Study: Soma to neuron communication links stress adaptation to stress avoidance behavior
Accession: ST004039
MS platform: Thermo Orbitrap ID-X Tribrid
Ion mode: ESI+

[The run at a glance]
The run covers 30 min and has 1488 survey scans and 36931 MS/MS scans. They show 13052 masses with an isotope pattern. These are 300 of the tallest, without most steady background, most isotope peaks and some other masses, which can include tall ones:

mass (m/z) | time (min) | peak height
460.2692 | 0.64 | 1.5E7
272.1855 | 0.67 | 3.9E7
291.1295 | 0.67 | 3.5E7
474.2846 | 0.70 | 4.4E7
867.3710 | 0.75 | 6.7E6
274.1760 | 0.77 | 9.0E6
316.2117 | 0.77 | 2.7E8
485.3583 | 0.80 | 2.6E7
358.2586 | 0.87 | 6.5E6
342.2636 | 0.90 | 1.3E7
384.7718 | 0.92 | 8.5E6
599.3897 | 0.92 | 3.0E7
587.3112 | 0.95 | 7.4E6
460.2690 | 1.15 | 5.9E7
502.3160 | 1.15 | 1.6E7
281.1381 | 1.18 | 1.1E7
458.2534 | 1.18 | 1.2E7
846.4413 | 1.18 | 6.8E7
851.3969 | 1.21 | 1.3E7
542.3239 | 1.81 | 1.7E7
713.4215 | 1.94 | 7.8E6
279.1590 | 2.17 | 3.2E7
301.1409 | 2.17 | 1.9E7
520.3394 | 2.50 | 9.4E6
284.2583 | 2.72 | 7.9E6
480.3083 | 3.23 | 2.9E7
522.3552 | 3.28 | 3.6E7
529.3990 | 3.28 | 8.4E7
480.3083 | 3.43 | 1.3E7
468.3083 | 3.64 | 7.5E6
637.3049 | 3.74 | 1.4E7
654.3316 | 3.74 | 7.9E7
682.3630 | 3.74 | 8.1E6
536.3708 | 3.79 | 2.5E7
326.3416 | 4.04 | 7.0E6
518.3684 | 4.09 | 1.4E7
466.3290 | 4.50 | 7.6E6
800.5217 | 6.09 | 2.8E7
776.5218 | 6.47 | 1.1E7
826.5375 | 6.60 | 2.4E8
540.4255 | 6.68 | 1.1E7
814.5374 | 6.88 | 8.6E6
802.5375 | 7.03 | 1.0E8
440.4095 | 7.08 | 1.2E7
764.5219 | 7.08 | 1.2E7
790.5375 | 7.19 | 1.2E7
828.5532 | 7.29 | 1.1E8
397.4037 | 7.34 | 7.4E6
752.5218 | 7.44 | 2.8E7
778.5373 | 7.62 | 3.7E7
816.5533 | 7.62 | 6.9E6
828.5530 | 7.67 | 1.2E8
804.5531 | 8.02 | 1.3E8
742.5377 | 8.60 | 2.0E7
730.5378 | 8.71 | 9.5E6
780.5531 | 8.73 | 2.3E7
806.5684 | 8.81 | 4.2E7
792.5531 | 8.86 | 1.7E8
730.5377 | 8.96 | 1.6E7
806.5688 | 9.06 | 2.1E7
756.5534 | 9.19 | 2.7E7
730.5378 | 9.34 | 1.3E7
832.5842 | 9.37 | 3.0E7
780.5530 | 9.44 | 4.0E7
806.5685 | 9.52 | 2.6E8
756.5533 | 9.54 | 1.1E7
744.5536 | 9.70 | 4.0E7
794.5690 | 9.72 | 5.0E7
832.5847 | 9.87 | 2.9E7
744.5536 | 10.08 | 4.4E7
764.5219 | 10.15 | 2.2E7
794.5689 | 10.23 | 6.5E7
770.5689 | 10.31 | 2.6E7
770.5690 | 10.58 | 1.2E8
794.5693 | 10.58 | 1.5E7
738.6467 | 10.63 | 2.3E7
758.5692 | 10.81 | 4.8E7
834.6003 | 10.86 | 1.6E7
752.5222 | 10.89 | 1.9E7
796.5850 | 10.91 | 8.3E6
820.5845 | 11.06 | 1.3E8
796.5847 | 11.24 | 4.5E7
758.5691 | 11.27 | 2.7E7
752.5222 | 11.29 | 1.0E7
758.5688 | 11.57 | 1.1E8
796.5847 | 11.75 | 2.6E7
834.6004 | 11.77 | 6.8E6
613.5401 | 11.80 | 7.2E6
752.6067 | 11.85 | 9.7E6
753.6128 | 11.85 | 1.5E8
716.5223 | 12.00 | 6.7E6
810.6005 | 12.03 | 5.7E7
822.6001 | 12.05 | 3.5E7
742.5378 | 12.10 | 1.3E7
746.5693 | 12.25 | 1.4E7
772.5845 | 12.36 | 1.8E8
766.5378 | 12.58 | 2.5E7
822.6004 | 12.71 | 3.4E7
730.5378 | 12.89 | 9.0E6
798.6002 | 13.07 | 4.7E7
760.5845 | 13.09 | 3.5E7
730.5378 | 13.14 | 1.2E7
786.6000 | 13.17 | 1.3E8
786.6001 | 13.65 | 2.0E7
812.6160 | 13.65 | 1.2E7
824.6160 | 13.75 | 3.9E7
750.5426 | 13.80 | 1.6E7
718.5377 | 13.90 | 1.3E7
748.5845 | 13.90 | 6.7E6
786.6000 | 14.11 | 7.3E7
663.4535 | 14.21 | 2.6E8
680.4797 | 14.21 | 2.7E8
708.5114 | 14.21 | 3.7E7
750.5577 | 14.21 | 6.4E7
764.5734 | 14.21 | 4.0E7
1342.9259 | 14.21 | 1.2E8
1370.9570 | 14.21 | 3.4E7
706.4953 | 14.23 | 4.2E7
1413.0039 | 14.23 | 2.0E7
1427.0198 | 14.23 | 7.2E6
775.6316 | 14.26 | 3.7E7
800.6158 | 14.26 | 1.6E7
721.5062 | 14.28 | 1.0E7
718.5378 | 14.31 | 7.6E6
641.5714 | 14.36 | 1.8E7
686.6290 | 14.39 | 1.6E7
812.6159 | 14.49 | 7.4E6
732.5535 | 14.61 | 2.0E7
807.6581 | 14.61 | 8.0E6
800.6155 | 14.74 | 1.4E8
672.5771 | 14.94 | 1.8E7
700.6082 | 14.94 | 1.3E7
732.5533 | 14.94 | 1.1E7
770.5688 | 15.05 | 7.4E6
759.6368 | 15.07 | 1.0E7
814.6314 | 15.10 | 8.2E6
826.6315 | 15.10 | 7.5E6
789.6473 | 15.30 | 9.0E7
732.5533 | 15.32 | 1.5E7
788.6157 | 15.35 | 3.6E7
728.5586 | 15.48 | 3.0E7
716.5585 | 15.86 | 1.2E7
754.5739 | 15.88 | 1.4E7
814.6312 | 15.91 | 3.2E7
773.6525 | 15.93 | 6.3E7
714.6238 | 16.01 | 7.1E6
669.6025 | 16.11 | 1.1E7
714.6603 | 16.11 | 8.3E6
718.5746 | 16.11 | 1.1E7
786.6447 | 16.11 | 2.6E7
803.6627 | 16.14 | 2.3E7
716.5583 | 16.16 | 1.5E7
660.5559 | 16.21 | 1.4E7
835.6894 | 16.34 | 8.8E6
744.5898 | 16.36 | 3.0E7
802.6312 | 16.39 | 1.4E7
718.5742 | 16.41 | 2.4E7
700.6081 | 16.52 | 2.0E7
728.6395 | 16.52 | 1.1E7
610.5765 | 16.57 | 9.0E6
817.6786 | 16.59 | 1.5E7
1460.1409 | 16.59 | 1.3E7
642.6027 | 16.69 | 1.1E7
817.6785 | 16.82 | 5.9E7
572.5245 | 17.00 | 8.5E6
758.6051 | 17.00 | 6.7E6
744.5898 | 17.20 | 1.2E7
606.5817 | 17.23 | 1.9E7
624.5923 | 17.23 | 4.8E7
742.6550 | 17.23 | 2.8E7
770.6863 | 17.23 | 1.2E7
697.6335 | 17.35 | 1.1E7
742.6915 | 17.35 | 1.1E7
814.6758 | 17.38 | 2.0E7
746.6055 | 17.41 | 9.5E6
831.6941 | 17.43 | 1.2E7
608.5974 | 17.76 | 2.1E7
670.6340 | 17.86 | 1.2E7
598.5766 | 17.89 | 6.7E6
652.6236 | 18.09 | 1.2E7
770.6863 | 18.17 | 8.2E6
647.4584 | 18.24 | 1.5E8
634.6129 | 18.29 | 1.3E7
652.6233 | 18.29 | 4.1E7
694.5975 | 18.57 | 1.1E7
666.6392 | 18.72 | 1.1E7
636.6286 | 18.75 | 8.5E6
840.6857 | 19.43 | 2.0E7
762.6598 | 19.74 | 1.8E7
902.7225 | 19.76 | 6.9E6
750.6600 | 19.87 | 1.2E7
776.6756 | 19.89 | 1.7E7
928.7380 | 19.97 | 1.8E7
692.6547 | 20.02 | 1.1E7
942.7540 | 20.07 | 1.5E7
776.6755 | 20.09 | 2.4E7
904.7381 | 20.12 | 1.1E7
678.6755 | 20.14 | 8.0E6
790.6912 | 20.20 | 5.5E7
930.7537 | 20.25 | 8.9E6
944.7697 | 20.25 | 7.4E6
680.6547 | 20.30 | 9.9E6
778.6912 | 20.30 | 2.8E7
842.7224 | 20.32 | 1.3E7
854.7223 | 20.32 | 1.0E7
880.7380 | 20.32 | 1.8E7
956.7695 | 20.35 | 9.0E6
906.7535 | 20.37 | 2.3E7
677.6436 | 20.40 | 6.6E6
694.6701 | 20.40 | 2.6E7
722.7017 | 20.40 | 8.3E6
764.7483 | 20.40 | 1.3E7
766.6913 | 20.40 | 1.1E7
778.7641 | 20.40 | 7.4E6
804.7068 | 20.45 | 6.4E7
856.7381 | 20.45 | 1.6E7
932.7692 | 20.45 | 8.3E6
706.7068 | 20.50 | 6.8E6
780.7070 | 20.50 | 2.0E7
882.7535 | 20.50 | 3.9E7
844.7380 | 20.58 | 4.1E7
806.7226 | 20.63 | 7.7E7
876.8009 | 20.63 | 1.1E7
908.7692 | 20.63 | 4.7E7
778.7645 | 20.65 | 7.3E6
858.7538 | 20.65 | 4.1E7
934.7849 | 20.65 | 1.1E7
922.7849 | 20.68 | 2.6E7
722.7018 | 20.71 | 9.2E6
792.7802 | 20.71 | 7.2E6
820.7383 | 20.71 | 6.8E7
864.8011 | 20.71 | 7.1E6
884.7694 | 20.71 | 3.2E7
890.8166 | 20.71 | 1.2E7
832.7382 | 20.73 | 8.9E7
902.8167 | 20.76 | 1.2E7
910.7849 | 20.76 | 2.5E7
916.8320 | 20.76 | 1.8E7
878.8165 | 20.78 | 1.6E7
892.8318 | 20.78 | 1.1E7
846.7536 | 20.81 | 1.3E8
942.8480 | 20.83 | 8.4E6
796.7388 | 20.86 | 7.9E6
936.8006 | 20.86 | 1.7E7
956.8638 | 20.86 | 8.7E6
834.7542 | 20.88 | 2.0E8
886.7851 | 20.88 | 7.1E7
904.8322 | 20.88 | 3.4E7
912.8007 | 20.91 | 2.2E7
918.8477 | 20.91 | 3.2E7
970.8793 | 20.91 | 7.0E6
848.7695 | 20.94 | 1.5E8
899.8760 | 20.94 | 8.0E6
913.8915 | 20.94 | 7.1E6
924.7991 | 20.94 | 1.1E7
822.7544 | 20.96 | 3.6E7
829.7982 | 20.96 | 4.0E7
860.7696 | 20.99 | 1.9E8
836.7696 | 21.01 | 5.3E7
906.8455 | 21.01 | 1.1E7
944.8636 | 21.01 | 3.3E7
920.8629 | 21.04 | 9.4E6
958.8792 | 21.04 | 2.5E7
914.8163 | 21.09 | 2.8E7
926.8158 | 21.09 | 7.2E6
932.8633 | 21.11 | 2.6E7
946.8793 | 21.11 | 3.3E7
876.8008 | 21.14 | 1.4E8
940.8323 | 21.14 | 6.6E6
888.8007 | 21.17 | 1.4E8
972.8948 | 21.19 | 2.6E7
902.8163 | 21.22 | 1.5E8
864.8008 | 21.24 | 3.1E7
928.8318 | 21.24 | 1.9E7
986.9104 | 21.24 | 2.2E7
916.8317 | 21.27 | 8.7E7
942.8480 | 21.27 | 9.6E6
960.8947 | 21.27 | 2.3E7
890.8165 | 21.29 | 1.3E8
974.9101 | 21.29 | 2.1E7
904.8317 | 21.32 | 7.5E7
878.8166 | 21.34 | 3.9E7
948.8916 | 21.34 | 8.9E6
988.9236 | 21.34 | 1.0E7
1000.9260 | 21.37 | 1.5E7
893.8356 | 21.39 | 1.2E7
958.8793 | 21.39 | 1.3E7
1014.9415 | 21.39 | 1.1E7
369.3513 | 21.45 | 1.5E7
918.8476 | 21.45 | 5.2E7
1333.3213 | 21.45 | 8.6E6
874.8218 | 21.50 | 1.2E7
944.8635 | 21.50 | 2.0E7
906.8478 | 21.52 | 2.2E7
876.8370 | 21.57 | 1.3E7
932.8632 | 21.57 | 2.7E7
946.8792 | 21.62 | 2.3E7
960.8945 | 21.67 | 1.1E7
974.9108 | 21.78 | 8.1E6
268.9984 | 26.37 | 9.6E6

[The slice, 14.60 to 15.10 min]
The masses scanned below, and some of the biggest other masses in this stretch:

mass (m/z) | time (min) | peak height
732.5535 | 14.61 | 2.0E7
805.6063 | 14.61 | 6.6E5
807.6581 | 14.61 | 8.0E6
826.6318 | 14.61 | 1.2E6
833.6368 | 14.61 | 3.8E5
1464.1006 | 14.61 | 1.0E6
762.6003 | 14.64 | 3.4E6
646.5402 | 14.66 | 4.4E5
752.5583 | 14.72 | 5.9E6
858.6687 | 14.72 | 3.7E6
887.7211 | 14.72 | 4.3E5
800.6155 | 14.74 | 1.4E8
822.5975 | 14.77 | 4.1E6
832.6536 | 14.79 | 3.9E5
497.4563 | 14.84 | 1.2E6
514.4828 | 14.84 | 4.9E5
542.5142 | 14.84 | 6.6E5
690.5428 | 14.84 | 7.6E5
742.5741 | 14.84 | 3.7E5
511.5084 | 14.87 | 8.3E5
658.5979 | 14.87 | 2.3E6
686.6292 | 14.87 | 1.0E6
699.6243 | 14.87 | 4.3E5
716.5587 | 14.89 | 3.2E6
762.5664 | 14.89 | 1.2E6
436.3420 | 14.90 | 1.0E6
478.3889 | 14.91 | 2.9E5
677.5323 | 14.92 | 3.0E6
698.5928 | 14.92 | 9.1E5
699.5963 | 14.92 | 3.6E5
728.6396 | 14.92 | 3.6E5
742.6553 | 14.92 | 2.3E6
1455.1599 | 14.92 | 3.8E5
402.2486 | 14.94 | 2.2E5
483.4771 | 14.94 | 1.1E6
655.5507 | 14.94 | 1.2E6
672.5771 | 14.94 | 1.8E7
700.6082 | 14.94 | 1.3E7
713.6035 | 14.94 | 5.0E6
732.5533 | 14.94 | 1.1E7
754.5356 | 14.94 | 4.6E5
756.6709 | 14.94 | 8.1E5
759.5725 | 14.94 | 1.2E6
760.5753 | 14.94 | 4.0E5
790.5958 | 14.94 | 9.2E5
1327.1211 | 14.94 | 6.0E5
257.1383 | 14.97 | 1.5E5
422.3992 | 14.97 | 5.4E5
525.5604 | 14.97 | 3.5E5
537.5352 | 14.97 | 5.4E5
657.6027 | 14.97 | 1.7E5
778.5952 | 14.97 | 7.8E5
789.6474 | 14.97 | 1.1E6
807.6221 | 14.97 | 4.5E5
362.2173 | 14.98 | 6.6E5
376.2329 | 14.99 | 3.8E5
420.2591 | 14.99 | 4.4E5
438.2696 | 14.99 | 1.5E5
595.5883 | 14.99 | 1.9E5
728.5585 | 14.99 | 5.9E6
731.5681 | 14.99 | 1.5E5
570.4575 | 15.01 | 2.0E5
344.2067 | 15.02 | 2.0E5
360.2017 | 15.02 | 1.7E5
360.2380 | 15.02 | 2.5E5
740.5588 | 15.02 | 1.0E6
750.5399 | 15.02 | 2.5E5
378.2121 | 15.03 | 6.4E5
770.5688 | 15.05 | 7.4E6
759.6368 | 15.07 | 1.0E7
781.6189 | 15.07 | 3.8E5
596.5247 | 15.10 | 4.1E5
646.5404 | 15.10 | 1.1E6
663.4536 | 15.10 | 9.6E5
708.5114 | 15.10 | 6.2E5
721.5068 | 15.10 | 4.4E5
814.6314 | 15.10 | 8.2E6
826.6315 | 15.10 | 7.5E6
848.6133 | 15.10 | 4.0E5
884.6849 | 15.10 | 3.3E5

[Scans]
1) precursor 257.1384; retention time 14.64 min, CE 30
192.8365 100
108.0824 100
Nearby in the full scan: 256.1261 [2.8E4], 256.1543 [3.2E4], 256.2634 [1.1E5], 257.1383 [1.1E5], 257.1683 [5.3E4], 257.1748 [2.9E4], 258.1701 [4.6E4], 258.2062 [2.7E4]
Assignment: Best ion formula, uncertain: C13H21O5+. This ion alone may not settle the call. The spectrum may be mixed.

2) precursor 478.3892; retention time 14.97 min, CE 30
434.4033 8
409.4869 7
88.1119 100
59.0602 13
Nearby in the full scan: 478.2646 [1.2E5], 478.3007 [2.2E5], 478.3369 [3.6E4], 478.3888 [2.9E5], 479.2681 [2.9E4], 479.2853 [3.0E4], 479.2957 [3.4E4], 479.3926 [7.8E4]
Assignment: Best ion formula, uncertain: C29H52NO4+. The spectrum may be mixed.
Assigned peaks: 88.1119: C5H14N+

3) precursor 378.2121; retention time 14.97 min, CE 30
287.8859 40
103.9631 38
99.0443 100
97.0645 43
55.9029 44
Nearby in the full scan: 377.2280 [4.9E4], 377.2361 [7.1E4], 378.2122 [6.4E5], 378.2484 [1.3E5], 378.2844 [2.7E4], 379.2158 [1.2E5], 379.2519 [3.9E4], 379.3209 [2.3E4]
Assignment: Best ion formula, uncertain: C17H32NO8+.
Assigned peaks: 99.0443: C5H7O2+; 97.0645: C6H9O+

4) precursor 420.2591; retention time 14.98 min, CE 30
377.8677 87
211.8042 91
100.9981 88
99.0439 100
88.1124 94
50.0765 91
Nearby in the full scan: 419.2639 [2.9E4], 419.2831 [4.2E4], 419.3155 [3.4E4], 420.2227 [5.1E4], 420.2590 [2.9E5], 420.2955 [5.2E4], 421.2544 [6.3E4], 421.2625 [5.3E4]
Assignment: Best ion formula, uncertain: C20H38NO8+. Some main peaks are unassigned, so the spectrum may be mixed.

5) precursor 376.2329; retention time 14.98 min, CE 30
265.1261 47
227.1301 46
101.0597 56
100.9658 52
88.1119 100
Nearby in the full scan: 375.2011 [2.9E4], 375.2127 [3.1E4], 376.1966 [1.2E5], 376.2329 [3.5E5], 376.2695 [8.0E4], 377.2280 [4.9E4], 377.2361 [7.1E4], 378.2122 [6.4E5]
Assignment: Best ion formula, uncertain: C18H34NO7+. This ion alone may not settle the call.
Assigned peaks: 227.1301: C15H17NO+•; 101.0597: C5H9O2+; 88.1119: C5H14N+

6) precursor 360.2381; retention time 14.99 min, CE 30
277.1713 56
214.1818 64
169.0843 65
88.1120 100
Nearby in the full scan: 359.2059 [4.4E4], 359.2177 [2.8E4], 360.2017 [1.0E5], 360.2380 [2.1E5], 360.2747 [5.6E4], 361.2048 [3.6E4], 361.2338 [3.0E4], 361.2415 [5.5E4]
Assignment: Best ion formula, uncertain: C18H34NO6+. This ion alone may not settle the call.

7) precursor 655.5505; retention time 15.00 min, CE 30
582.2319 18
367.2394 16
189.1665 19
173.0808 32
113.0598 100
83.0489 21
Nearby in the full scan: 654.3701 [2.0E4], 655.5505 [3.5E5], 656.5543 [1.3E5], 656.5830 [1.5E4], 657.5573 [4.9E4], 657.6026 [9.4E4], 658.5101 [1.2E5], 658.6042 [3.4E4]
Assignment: Best ion formula, uncertain: C39H75O7+. This ion alone may not settle the call.
Assigned peaks: 173.0808: C8H13O4+; 113.0598: C6H9O2+; 83.0489: C5H7O+

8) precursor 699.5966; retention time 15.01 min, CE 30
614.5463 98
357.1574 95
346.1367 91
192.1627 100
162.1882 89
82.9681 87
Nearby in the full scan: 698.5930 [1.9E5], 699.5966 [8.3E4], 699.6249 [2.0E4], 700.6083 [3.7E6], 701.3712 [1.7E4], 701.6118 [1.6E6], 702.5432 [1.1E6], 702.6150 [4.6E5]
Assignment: Best ion formula, uncertain: C41H80NO7+. The selected precursor is its M+1 isotope peak.

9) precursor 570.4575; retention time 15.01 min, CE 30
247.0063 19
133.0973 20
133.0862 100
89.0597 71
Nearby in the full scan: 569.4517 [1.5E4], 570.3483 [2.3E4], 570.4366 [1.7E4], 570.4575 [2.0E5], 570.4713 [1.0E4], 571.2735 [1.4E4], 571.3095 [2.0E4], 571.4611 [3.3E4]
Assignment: Ion C29H64NO9+, likely [M+NH4]+ of C29H60O9; structure open. This scan alone may not settle the call.
Assigned peaks: 133.0862: C6H13O3+; 89.0597: C4H9O2+
Possible structures for C29H60O9 [M+NH4]+ (probability): 0.29 CCCCCCCCCCCCCOCCOCCOCCOCCOCCOCCOCCOCCO; 0.04 CC(C)CCCCCCCCCCOCCOCCOCCOCCOCCOCCOCCOCCO; 0.03 CCCCCCCCCCCCOCC(C)OCCOCCOCCOCCOCCOCCOCCO; 0.64 not listed

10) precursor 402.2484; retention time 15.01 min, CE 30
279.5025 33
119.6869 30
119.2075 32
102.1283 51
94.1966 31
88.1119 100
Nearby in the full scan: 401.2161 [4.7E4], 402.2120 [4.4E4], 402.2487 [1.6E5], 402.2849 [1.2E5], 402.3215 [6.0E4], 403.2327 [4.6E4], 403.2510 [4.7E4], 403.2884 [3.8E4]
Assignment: Best ion formula, uncertain: C20H36NO7+. This ion alone may not settle the call. The spectrum may be mixed.
Assigned peaks: 102.1283: C6H16N+; 88.1119: C5H14N+

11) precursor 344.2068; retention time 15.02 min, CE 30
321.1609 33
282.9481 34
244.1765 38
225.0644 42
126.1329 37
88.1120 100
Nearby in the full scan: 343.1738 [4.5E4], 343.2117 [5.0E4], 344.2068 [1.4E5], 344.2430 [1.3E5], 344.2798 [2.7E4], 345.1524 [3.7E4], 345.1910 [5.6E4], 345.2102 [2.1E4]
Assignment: Best ion formula, uncertain: C17H30NO6+. This ion alone may not settle the call. Some main peaks are unassigned, so the spectrum may be mixed. The spectrum may be mixed.

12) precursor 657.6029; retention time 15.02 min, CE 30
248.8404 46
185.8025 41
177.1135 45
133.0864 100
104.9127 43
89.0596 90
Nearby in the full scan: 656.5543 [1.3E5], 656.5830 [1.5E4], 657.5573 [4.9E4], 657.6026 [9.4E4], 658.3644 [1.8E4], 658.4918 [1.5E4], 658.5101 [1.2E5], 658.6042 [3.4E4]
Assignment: Best ion formula, uncertain: C40H81O6+.

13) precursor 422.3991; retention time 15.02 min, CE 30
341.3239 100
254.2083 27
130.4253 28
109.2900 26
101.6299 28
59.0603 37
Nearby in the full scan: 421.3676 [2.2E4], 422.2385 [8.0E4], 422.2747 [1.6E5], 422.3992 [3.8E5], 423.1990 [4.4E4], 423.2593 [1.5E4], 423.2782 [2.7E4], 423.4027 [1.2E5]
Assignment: Composition C27H52NO2+; not identified further. This scan alone may not settle the call. Some main peaks are unassigned, so the spectrum may be mixed.

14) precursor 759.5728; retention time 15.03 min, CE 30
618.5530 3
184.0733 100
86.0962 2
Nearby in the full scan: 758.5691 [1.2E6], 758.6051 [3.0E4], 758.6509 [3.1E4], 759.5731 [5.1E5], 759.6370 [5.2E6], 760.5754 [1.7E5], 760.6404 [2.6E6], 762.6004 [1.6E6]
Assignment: Probably PC 34:2, C42H80NO8P, as [M+H]+. The selected precursor is its M+1 isotope peak. The spectrum may be mixed.

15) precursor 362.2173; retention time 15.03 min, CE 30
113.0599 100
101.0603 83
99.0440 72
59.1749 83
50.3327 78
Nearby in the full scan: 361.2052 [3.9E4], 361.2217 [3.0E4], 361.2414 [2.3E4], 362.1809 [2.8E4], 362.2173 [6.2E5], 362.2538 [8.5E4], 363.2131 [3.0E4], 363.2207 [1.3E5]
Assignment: Best ion formula, uncertain: C17H32NO7+.
Assigned peaks: 113.0599: C6H9O2+; 101.0603: C5H9O2+; 99.0440: C5H7O2+

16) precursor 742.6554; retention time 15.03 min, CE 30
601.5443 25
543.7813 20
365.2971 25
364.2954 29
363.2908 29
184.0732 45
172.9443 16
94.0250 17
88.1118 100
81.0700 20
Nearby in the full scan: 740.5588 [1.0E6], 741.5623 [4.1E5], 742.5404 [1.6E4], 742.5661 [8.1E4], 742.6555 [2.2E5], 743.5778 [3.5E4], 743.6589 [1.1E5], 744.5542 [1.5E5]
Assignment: By mass alone: 88.1118 C5H14N+, 81.0700 C6H9+. Formula: undetermined. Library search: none.

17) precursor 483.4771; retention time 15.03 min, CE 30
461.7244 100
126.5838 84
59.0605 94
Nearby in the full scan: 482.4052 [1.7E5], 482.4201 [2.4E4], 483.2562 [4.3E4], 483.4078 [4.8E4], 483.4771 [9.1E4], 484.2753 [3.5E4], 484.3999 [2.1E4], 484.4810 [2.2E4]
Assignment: Best ion formula, uncertain: C31H63O3+. This scan alone may not settle the call. Some main peaks are unassigned, so the spectrum may be mixed. The spectrum may be mixed.

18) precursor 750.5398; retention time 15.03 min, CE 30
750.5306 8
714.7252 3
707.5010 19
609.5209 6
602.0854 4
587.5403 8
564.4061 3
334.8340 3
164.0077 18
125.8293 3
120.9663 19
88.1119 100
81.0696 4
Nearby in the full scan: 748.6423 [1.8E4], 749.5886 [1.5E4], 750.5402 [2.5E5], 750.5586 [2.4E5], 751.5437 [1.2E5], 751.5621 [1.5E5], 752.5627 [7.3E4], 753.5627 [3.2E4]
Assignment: Probably PE O-36:3, C41H78NO7P, as [M+Na]+.
Assigned peaks: 750.5306: C41H78NNaO7P+ (precursor); 587.5403: C39H71O3+; 164.0077: C2H8NNaO4P+; 88.1119: C5H14N+; 81.0696: C6H9+

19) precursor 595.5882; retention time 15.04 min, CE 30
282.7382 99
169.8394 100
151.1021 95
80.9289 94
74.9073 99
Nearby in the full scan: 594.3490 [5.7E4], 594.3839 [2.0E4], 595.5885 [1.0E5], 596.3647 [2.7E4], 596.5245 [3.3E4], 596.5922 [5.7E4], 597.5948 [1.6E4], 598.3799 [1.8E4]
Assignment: Likely inorganic or metal-containing ion.

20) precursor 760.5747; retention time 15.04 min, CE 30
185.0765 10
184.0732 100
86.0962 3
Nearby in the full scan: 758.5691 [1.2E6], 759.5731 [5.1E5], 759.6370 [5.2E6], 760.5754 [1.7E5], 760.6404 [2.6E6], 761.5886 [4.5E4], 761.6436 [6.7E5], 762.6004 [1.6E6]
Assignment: Tentatively the lipid PC 34:2 (C42H80NO8P, [M+H]+). The selected precursor is its M+2 isotope peak. The spectrum may be mixed.

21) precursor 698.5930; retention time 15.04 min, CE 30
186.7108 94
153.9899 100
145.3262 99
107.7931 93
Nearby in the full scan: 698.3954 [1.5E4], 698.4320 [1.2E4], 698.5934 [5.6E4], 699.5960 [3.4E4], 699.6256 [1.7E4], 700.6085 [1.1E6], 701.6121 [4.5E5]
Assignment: Best ion formula, uncertain: C41H80NO7+. This scan alone may not settle the call. Some main peaks are unassigned, so the spectrum may be mixed.

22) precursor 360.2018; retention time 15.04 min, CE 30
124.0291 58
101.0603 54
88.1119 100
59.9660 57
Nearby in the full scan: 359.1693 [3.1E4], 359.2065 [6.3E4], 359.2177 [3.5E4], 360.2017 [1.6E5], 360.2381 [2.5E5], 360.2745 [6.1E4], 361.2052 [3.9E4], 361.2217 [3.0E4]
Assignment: Best ion formula, uncertain: C17H30NO7+. This ion alone may not settle the call. The spectrum may be mixed.
Assigned peaks: 101.0603: C5H9O2+; 88.1119: C5H14N+

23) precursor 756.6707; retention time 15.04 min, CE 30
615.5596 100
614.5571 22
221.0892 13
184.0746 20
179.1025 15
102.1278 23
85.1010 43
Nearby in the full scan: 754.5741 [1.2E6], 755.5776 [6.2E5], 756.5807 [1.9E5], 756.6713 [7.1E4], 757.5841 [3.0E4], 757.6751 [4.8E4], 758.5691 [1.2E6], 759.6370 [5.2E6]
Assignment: Best ion formula, uncertain: C45H90NO7+. This scan alone may not settle the call. The spectrum may be mixed.

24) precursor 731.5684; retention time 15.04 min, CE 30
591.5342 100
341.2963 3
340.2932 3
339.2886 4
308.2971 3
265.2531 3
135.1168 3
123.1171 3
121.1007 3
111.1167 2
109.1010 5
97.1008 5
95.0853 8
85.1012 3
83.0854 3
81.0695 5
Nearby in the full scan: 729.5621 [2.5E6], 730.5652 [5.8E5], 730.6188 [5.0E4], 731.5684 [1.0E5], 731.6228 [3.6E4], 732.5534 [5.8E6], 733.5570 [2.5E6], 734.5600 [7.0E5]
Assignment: Best ion formula, uncertain: C40H80N2O7P+. This ion alone may not settle the call.
Assigned peaks: 591.5342: C38H71O4+; 109.1010: C8H13+; 97.1008: C7H13+; 95.0853: C7H11+; 81.0695: C6H9+

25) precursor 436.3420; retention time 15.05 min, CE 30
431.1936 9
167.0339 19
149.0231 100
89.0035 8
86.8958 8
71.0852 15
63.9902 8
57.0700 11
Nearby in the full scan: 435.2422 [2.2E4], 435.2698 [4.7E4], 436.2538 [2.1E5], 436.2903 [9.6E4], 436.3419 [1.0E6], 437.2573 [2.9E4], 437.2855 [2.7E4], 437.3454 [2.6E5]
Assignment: Ion C26H46NO4+, likely [M+NH4]+ of C26H42O4; structure open.
Assigned peaks: 167.0339: C8H7O4+; 149.0231: C8H5O3+; 71.0852: C5H11+; 57.0700: C4H9+
Possible structures for C26H42O4 [M+NH4]+ (probability): 0.11 Dinonyl phthalate, CCCCCCCCCOC(=O)c1ccccc1C(=O)OCCCCCCCCC; 0.05 Octyl decyl phthalate, CCCCCCCCCCOC(=O)c1ccccc1C(=O)OCCCCCCCC; 0.04 1-O-heptyl 2-O-undecyl benzene-1,2-dicarboxylate, CCCCCCCCCCCOC(=O)c1ccccc1C(=O)OCCCCCCC; 0.03 bis(2-ethylheptyl) benzene-1,2-dicarboxylate, CCCCCC(CC)COC(=O)c1ccccc1C(=O)OCC(CC)CCCCC; 0.77 not listed

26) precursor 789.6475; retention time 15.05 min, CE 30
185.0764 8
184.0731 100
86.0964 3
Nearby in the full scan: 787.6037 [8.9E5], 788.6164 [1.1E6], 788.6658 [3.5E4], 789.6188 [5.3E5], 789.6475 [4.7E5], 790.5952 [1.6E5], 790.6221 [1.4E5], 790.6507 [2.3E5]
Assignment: Best ion formula, uncertain: C44H90N2O7P+. The spectrum may be mixed.
Assigned peaks: 184.0731: C5H15NO4P+

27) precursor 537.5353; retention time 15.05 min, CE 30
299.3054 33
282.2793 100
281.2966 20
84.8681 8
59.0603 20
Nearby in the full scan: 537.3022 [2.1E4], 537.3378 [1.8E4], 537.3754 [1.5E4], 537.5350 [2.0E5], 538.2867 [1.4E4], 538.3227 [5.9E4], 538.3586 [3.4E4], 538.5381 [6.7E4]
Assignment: Ion C34H69N2O2+, likely [M+H]+ of C34H68N2O2; structure open.
Assigned peaks: 299.3054: C18H39N2O+; 282.2793: C18H36NO+; 59.0603: C2H7N2+
Possible structures for C34H68N2O2 [M+H]+ (probability): 0.48 N-[2-(hexadecanoylamino)ethyl]hexadecanamide, CCCCCCCCCCCCCCCC(=O)NCCNC(=O)CCCCCCCCCCCCCCC; 0.08 2-hexyl-N-[2-(2-hexyldecanoylamino)ethyl]decanamide, CCCCCCCCC(CCCCCC)C(=O)NCCNC(=O)C(CCCCCC)CCCCCCCC; 0.44 not listed

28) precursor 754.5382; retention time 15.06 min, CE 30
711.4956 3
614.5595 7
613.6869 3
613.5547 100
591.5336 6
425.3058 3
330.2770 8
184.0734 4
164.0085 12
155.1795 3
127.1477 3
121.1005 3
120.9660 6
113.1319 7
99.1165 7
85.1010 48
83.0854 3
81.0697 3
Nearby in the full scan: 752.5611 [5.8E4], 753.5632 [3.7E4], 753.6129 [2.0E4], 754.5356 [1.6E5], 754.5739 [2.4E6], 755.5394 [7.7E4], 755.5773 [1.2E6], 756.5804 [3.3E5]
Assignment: Tentatively the lipid PE 35:1 (C40H78NO8P, [M+Na]+). This ion alone may not settle the call. The spectrum may be mixed.
Assigned peaks: 591.5336: C38H71O4+; 330.2770: C20H37NNaO+; 164.0085: C2H8NNaO4P+; 113.1319: C8H17+; 99.1165: C7H15+; 85.1010: C6H13+

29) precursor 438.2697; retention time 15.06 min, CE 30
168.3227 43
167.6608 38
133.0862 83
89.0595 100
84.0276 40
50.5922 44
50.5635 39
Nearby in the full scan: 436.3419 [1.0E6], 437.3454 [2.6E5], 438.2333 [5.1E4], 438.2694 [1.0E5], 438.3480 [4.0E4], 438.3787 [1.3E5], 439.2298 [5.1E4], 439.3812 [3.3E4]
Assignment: Best ion formula, uncertain: C20H40NO9+. This ion alone may not settle the call. Some main peaks are unassigned, so the spectrum may be mixed. The spectrum may be mixed.

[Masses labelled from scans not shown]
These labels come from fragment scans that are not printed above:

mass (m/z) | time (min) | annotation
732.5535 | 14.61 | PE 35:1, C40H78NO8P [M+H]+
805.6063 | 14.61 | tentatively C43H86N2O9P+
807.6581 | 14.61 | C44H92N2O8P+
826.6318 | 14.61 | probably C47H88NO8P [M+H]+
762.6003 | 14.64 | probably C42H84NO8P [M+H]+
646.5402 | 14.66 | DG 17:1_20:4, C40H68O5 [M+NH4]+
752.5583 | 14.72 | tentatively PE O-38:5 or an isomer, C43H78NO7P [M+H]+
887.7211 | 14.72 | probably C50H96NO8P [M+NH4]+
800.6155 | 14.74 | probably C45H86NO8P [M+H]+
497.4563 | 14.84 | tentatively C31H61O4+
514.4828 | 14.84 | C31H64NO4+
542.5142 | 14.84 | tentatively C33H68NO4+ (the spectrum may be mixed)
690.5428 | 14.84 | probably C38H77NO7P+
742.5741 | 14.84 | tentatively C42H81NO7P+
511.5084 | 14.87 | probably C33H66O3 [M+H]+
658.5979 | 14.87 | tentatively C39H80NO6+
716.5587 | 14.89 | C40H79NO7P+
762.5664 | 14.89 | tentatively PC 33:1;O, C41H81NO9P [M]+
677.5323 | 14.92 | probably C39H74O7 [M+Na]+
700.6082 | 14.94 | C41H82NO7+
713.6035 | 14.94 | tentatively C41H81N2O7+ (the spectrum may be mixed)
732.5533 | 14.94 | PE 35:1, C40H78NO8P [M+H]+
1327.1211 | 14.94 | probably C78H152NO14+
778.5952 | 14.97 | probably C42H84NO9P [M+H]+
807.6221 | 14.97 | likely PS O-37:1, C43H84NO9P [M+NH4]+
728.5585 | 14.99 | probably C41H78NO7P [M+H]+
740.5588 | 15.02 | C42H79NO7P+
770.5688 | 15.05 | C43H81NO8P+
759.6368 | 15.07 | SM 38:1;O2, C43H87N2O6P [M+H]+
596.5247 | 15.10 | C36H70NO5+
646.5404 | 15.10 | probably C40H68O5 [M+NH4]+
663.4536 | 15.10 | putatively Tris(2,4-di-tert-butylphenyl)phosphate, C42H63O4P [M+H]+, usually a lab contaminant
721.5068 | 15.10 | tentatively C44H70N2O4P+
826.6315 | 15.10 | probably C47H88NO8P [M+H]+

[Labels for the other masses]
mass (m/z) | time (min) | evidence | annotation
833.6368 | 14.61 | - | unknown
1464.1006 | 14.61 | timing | probably [2M+H]+ of the molecule that gives 732.5535 (PE 35:1)
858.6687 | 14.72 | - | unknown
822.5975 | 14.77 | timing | probably [M+Na]+ of the molecule that gives 800.6155 (C45H86NO8P)
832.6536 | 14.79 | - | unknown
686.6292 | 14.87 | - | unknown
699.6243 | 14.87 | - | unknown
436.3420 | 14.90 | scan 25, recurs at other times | probably C26H42O4 [M+NH4]+ (perhaps background, or a peak's tail)
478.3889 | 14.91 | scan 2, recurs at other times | tentatively C29H52NO4+ (the spectrum may be mixed) (perhaps background, or a peak's tail)
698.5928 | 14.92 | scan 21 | tentatively C41H80NO7+ (the spectrum may be mixed)
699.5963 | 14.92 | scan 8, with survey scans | probably an isotope peak of 698.5928
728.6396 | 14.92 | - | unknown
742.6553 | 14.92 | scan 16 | unknown
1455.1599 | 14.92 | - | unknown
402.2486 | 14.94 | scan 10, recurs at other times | tentatively C20H36NO7+ (the spectrum may be mixed) (perhaps background, or a peak's tail)
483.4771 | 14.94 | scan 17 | tentatively C31H63O3+ (the spectrum may be mixed)
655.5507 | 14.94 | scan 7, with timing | probably [M+H]+ of the molecule that gives 677.5323 (C39H74O7)
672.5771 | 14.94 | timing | probably [M+NH4]+ of the molecule that gives 677.5323 (C39H74O7)
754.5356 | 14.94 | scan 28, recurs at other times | tentatively PE 35:1, C40H78NO8P [M+Na]+ (the spectrum may be mixed) (perhaps background, or a peak's tail)
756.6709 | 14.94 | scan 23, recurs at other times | tentatively C45H90NO7+ (the spectrum may be mixed) (perhaps background, or a peak's tail)
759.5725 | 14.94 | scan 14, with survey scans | probably an isotope peak of 758.5690
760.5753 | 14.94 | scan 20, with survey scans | probably an isotope peak of 758.5690
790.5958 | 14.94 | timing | probably [M+H]+ of the molecule that gives 807.6221 (likely PS O-37:1)
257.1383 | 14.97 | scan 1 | tentatively C13H21O5+ (the spectrum may be mixed)
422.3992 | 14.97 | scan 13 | probably C27H52NO2+ (the spectrum may be mixed)
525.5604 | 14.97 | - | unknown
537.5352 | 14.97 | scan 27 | probably C34H68N2O2 [M+H]+
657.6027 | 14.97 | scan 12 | tentatively C40H81O6+
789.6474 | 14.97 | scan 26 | tentatively C44H90N2O7P+ (the spectrum may be mixed)
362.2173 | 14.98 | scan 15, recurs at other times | tentatively C17H32NO7+ (perhaps background, or a peak's tail)
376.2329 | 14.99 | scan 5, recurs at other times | tentatively C18H34NO7+ (perhaps background, or a peak's tail)
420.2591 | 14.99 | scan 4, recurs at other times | tentatively C20H38NO8+ (the spectrum may be mixed) (perhaps background, or a peak's tail)
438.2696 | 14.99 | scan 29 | tentatively C20H40NO9+ (the spectrum may be mixed)
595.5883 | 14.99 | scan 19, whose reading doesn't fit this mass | unknown
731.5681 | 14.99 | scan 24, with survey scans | probably an isotope peak of 728.5585, and not the ion that its scan alone suggests
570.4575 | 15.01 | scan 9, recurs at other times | probably C29H60O9 [M+NH4]+ (perhaps background, or a peak's tail)
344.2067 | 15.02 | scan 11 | tentatively C17H30NO6+ (the spectrum may be mixed)
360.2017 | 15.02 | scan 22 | tentatively C17H30NO7+ (the spectrum may be mixed)
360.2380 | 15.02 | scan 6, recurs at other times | tentatively C18H34NO6+ (perhaps background, or a peak's tail)
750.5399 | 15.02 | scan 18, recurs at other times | likely PE O-36:3, C41H78NO7P [M+Na]+ (perhaps background, or a peak's tail)
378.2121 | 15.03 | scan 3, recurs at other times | tentatively C17H32NO8+ (perhaps background, or a peak's tail)
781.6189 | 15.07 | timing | probably [M+Na]+ of the molecule that gives 759.6368 (SM 38:1;O2)
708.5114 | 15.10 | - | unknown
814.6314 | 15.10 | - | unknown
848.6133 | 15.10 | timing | probably [M+Na]+ of the molecule that gives 826.6315 (C47H88NO8P)
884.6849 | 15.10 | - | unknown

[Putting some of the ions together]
- At 14.61 min, 2 masses probably come from one molecule, PE 35:1 (C40H78NO8P): 732.5535 [M+H]+ and 1464.1006 [2M+H]+.
- At 14.74 min, 2 masses probably come from one molecule, C45H86NO8P: 800.6155 [M+H]+ and 822.5975 [M+Na]+.
- At 14.92 min, 3 masses probably come from one molecule, C39H74O7: 677.5323 [M+Na]+, 655.5507 [M+H]+ and 672.5771 [M+NH4]+.
- At 14.97 min, 2 masses probably come from one molecule, likely PS O-37:1 (C43H84NO9P): 807.6221 [M+NH4]+ and 790.5958 [M+H]+.
- At 15.07 min, 2 masses probably come from one molecule, SM 38:1;O2 (C43H87N2O6P): 759.6368 [M+H]+ and 781.6189 [M+Na]+.
- At 15.10 min, 2 masses probably come from one molecule, C47H88NO8P: 826.6315 [M+H]+ and 848.6133 [M+Na]+.